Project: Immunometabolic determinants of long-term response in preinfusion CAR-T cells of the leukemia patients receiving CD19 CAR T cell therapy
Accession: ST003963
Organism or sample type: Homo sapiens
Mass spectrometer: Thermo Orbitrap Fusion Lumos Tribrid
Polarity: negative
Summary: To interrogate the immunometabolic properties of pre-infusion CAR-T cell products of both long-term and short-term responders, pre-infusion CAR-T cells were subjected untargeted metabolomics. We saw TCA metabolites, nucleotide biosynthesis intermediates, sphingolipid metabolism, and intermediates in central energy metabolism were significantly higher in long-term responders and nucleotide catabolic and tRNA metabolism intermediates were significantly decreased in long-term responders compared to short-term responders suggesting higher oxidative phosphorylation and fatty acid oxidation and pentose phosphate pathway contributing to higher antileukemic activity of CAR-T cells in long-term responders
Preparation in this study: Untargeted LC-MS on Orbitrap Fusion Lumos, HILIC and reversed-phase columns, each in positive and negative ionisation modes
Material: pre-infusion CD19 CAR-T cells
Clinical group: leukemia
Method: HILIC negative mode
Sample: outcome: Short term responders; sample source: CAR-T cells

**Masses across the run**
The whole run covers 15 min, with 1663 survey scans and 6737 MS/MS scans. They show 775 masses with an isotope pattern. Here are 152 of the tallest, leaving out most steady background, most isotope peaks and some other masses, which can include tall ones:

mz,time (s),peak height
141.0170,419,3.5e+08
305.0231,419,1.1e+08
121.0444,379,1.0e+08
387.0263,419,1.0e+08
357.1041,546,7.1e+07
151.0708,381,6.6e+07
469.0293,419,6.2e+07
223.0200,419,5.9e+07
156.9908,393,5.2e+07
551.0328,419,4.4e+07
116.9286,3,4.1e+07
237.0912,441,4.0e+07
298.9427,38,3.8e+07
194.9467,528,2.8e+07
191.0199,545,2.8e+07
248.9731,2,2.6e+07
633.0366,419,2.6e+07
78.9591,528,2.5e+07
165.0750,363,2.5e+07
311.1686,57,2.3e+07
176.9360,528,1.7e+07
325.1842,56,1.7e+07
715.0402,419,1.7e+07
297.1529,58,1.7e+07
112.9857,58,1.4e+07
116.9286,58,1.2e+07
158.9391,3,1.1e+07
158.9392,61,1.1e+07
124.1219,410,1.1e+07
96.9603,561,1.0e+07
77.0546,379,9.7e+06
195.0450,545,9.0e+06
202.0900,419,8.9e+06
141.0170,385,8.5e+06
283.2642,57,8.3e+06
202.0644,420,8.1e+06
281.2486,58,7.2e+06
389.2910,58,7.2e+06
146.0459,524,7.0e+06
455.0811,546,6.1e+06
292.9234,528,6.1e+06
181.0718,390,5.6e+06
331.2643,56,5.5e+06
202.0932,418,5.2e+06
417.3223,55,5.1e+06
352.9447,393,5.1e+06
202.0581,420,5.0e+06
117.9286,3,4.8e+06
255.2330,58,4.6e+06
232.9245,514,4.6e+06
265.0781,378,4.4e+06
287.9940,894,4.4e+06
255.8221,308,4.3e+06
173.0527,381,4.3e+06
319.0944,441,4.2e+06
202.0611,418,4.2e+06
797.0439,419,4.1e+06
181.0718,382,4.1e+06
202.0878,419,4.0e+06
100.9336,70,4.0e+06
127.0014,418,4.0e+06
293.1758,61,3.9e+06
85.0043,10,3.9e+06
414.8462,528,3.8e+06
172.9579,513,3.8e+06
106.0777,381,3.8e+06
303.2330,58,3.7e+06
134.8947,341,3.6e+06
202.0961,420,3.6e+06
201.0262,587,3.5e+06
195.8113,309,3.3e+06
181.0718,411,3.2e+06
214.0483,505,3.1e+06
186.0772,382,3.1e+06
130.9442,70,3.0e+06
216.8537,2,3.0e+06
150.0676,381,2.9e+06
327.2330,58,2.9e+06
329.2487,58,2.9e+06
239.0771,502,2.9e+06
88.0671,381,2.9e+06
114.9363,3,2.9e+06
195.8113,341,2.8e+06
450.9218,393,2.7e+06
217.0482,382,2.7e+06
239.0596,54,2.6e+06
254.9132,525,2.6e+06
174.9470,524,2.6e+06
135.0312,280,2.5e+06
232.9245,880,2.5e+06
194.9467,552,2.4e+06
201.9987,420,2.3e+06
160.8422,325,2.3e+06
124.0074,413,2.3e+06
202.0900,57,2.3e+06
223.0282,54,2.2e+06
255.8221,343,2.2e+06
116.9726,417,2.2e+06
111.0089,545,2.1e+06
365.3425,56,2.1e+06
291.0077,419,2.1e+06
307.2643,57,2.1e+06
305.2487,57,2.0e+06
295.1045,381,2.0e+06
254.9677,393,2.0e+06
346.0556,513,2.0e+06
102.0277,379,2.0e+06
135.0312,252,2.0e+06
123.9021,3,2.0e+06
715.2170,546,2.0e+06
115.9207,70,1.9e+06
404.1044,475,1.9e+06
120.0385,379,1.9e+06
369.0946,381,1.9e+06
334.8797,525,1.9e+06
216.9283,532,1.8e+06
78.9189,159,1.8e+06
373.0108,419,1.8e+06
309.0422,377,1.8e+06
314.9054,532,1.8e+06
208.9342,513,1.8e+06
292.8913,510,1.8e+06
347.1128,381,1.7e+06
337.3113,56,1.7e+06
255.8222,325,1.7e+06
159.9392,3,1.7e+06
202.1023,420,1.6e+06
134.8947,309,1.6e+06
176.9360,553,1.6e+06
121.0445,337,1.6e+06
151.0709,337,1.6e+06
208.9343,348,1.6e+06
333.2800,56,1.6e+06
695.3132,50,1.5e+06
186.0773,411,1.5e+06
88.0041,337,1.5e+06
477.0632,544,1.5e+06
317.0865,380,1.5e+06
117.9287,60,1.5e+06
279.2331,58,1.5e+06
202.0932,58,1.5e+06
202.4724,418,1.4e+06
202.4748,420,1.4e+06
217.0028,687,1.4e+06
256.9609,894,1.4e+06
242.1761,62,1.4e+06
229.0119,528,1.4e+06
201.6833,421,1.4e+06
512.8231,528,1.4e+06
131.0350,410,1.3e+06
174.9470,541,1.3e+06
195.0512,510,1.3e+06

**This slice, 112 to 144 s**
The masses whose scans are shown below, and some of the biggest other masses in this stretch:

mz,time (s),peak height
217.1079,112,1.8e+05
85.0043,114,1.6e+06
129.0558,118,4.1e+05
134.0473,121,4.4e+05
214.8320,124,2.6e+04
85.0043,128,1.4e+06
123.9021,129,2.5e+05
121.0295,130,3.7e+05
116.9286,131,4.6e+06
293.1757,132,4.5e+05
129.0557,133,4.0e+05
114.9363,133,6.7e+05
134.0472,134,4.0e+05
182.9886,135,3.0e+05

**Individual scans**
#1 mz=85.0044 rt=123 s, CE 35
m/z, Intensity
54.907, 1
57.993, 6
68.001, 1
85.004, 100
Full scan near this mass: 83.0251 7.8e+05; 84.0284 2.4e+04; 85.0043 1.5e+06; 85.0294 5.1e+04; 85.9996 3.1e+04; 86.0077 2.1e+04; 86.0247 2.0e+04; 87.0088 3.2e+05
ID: Likely formula C2H2N2O2 ([M-H]-, ion C2HN2O2-). Estimated probability 0.98.
Possible structures for C2H2N2O2 [M-H]- (probability):
- 1-cyano-N-hydroxyformamide, N#CC(=O)NO (0.32)
- Furoxan, [O-][n+]1ccno1 (0.09)
- something else (0.59)

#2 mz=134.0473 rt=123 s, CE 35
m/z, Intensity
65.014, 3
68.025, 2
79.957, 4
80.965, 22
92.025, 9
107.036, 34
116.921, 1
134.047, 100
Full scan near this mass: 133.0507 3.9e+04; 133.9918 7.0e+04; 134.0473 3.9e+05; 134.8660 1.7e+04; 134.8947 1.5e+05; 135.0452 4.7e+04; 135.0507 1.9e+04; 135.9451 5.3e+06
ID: Assigned product ions: 107.036 C4H3N4-, 92.025 C4H2N3-, 65.014 C3HN2-. Adenine, Nc1nc[nH]c2ncnc1-2; C5H5N5, [M-H]-. No standard was run. Estimated probability 0.90.
Possible structures for C5H5N5 [M-H]- (probability):
- Adenine, Nc1nc[nH]c2ncnc1-2 (0.90)
- something else (0.10)

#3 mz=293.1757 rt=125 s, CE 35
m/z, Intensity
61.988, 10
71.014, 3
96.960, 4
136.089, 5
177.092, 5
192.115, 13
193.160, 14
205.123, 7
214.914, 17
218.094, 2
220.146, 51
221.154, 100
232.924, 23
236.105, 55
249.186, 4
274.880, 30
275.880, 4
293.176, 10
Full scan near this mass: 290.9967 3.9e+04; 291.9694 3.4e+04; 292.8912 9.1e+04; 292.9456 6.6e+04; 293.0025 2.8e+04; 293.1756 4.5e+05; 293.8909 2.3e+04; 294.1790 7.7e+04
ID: Likely formula C17H26O4 ([M-H]-, ion C17H25O4-). Estimated probability 0.98. Class: Prenol lipids.
Possible structures for C17H26O4 [M-H]- (probability):
- CC(C)(C)C1=CC(O)(CCC(=O)O)C=C(C(C)(C)C)C1=O (0.30)
- 2-(3,5-ditert-butyl-4-hydroxyphenoxy)propanoic acid, CC(Oc1cc(C(C)(C)C)c(O)c(C(C)(C)C)c1)C(=O)O (0.04)
- CCOC(=O)C1=CC(O)(C(C)(C)C)C(=O)C(C(C)(C)C)=C1 (0.03)
- something else (0.63)

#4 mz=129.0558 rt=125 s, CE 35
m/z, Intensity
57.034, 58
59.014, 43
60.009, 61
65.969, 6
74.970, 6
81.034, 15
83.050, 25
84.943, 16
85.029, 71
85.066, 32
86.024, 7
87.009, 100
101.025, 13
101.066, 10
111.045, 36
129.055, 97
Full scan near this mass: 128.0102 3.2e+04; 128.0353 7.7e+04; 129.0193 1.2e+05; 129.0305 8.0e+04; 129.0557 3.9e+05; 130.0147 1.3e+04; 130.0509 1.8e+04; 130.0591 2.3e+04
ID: The ion is C6H9O3-. Estimated probability 1.00.

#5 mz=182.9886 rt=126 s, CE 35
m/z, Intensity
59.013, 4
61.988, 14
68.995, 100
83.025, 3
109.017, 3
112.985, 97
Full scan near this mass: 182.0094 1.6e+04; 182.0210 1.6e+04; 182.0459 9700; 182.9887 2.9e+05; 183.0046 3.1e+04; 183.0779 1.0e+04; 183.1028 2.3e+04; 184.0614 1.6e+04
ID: The ion is C3HF6O2-. Estimated probability 0.99.

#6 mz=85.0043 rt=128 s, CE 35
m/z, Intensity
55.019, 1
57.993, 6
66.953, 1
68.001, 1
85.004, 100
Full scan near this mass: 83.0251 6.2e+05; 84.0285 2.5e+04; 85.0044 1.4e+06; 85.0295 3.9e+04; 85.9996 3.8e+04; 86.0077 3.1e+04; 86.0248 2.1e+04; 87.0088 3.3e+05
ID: Likely formula C2H2N2O2 ([M-H]-, ion C2HN2O2-). Estimated probability 0.99.
Possible structures for C2H2N2O2 [M-H]- (probability):
- 1-cyano-N-hydroxyformamide, N#CC(=O)NO (0.30)
- Furoxan, [O-][n+]1ccno1 (0.12)
- 2-oxido-1,2,4-oxadiazol-2-ium, [O-][n+]1cnco1 (0.03)
- something else (0.55)

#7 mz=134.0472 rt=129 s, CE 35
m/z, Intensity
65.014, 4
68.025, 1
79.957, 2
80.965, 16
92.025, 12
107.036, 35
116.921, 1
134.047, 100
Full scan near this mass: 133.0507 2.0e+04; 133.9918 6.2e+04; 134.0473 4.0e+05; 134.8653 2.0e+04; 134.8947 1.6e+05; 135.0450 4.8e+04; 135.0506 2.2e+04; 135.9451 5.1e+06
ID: Level 2: Adenine | C5H5N5 | [M-H]- | Nc1ncnc2[nH]cnc12

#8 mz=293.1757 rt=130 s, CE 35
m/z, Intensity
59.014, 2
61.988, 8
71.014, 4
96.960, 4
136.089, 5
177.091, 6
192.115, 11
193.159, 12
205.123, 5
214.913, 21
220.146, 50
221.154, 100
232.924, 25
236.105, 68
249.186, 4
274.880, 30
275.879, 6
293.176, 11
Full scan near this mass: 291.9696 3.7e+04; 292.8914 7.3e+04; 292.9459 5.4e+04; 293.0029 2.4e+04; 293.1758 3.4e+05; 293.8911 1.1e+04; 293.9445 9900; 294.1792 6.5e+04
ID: The ion is C17H25O4-. Estimated probability 1.00. Class: Prenol lipids.

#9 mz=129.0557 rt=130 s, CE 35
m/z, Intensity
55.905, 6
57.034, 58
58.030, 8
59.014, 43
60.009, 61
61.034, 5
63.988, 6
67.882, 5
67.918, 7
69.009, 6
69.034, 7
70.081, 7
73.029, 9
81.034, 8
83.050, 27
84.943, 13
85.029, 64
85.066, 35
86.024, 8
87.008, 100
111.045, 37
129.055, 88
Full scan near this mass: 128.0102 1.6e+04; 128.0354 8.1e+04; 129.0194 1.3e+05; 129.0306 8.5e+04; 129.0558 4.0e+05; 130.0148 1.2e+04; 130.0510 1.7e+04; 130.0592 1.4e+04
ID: The ion is C6H9O3-. Estimated probability 1.00.

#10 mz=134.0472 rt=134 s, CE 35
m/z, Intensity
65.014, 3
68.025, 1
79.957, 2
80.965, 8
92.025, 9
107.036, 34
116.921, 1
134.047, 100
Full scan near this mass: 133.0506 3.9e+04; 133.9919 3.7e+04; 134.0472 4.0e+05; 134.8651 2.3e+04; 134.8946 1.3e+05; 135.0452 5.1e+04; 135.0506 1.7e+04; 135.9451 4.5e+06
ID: Fragments: 107.036 C4H3N4-, 92.025 C4H2N3-. Adenine, Nc1nc[nH]c2ncnc1-2; C5H5N5, [M-H]-. No standard was run. Estimated probability 0.93.
Possible structures for C5H5N5 [M-H]- (probability):
- Adenine, Nc1nc[nH]c2ncnc1-2 (0.93)
- something else (0.07)

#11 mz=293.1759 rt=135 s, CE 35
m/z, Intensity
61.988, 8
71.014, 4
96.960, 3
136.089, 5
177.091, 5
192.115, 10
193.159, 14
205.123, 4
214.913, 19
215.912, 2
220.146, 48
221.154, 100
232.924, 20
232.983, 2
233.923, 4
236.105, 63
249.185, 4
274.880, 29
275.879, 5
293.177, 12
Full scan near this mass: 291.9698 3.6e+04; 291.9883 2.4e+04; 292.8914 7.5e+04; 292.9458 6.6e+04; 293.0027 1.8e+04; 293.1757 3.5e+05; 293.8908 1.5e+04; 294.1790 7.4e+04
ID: The ion is C17H25O4-. Estimated probability 1.00. Class: Prenol lipids.

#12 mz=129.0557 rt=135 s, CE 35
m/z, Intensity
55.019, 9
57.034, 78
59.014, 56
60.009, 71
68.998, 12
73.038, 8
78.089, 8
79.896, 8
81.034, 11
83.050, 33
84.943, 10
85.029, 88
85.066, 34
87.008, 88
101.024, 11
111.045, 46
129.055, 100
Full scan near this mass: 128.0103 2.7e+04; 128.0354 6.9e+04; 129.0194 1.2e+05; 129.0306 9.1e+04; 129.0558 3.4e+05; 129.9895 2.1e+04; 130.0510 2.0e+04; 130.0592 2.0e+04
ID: The ion is C6H9O3-. Estimated probability 1.00.

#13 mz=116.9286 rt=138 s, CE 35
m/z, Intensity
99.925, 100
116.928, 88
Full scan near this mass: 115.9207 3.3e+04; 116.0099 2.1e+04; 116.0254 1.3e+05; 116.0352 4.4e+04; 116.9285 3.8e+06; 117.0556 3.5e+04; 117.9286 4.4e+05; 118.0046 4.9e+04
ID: Reads as inorganic or metal-containing ion. This scan alone may not settle the call. Estimated probability 0.78.

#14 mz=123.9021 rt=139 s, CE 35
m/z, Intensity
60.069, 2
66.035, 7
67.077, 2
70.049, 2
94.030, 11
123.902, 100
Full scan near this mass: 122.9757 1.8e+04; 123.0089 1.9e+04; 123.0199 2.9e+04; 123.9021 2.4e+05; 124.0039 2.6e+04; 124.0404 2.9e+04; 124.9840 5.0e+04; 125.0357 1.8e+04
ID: Unknown.

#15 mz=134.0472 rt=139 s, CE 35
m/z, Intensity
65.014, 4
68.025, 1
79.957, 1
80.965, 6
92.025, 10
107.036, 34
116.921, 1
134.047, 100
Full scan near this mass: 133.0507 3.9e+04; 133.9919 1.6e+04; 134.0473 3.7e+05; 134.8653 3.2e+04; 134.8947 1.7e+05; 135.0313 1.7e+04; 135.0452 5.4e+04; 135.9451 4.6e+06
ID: Adenine, Nc1nc[nH]c2ncnc1-2; C5H5N5, [M-H]-. No standard was run. Estimated probability 0.93.
Possible structures for C5H5N5 [M-H]- (probability):
- Adenine, Nc1nc[nH]c2ncnc1-2 (0.93)
- something else (0.07)

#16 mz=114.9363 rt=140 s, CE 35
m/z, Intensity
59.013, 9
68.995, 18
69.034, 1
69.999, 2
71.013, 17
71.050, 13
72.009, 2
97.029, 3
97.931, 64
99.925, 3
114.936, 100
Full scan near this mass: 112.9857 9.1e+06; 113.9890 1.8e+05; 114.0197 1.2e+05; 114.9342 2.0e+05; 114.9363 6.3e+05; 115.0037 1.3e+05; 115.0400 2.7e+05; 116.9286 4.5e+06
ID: No annotation. The spectrum may be mixed.

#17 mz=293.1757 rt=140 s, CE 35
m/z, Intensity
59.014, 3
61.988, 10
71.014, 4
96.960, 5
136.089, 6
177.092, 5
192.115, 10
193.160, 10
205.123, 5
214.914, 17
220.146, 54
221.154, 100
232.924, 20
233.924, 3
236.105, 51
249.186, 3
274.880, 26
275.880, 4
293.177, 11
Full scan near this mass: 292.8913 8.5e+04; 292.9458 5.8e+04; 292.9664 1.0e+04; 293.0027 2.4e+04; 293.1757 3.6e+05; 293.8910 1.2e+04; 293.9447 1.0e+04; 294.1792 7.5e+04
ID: The ion is C17H25O4-. Estimated probability 1.00. Class: Prenol lipids.

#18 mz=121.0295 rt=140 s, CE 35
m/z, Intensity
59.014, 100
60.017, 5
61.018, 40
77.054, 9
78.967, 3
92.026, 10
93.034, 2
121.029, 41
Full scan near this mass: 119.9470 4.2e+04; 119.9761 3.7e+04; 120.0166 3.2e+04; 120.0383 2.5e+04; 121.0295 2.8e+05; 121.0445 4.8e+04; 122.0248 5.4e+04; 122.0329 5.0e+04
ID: Likely formula C7H6O2 ([M-H]-, ion C7H5O2-).

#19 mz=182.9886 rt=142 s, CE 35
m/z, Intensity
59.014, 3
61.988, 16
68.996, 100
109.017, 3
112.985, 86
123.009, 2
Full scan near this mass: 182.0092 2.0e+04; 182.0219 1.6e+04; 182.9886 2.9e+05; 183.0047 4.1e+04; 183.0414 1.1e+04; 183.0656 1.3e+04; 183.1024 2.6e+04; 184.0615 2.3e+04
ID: Assigned product ions: 112.985 C2F3O2-, 68.996 CF3-. The ion is C3HF6O2-. Estimated probability 0.99. Class: Organooxygen compounds.

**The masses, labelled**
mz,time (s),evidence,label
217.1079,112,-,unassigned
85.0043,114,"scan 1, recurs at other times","probably C2H2N2O2 [M-H]- (perhaps background, or a peak's tail)"
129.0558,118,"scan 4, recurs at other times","C6H9O3- (perhaps background, or a peak's tail)"
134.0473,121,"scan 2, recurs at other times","Adenine, C5H5N5 [M-H]- (perhaps background, or a peak's tail)"
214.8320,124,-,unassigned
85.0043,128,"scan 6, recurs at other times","probably C2H2N2O2 [M-H]- (perhaps background, or a peak's tail)"
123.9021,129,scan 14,unassigned
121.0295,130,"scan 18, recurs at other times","probably C7H6O2 [M-H]- (perhaps background, or a peak's tail)"
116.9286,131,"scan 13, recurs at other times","probably an inorganic or metal-containing ion (perhaps background, or a peak's tail)"
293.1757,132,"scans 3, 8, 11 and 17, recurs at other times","probably C17H26O4 [M-H]- (perhaps background, or a peak's tail)"
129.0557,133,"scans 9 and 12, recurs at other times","C6H9O3- (perhaps background, or a peak's tail)"
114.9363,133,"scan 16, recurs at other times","unassigned (perhaps background, or a peak's tail)"
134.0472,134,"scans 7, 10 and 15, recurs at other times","putatively Adenine, C5H5N5 [M-H]- (perhaps background, or a peak's tail)"
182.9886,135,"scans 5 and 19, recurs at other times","C3HF6O2- (perhaps background, or a peak's tail)"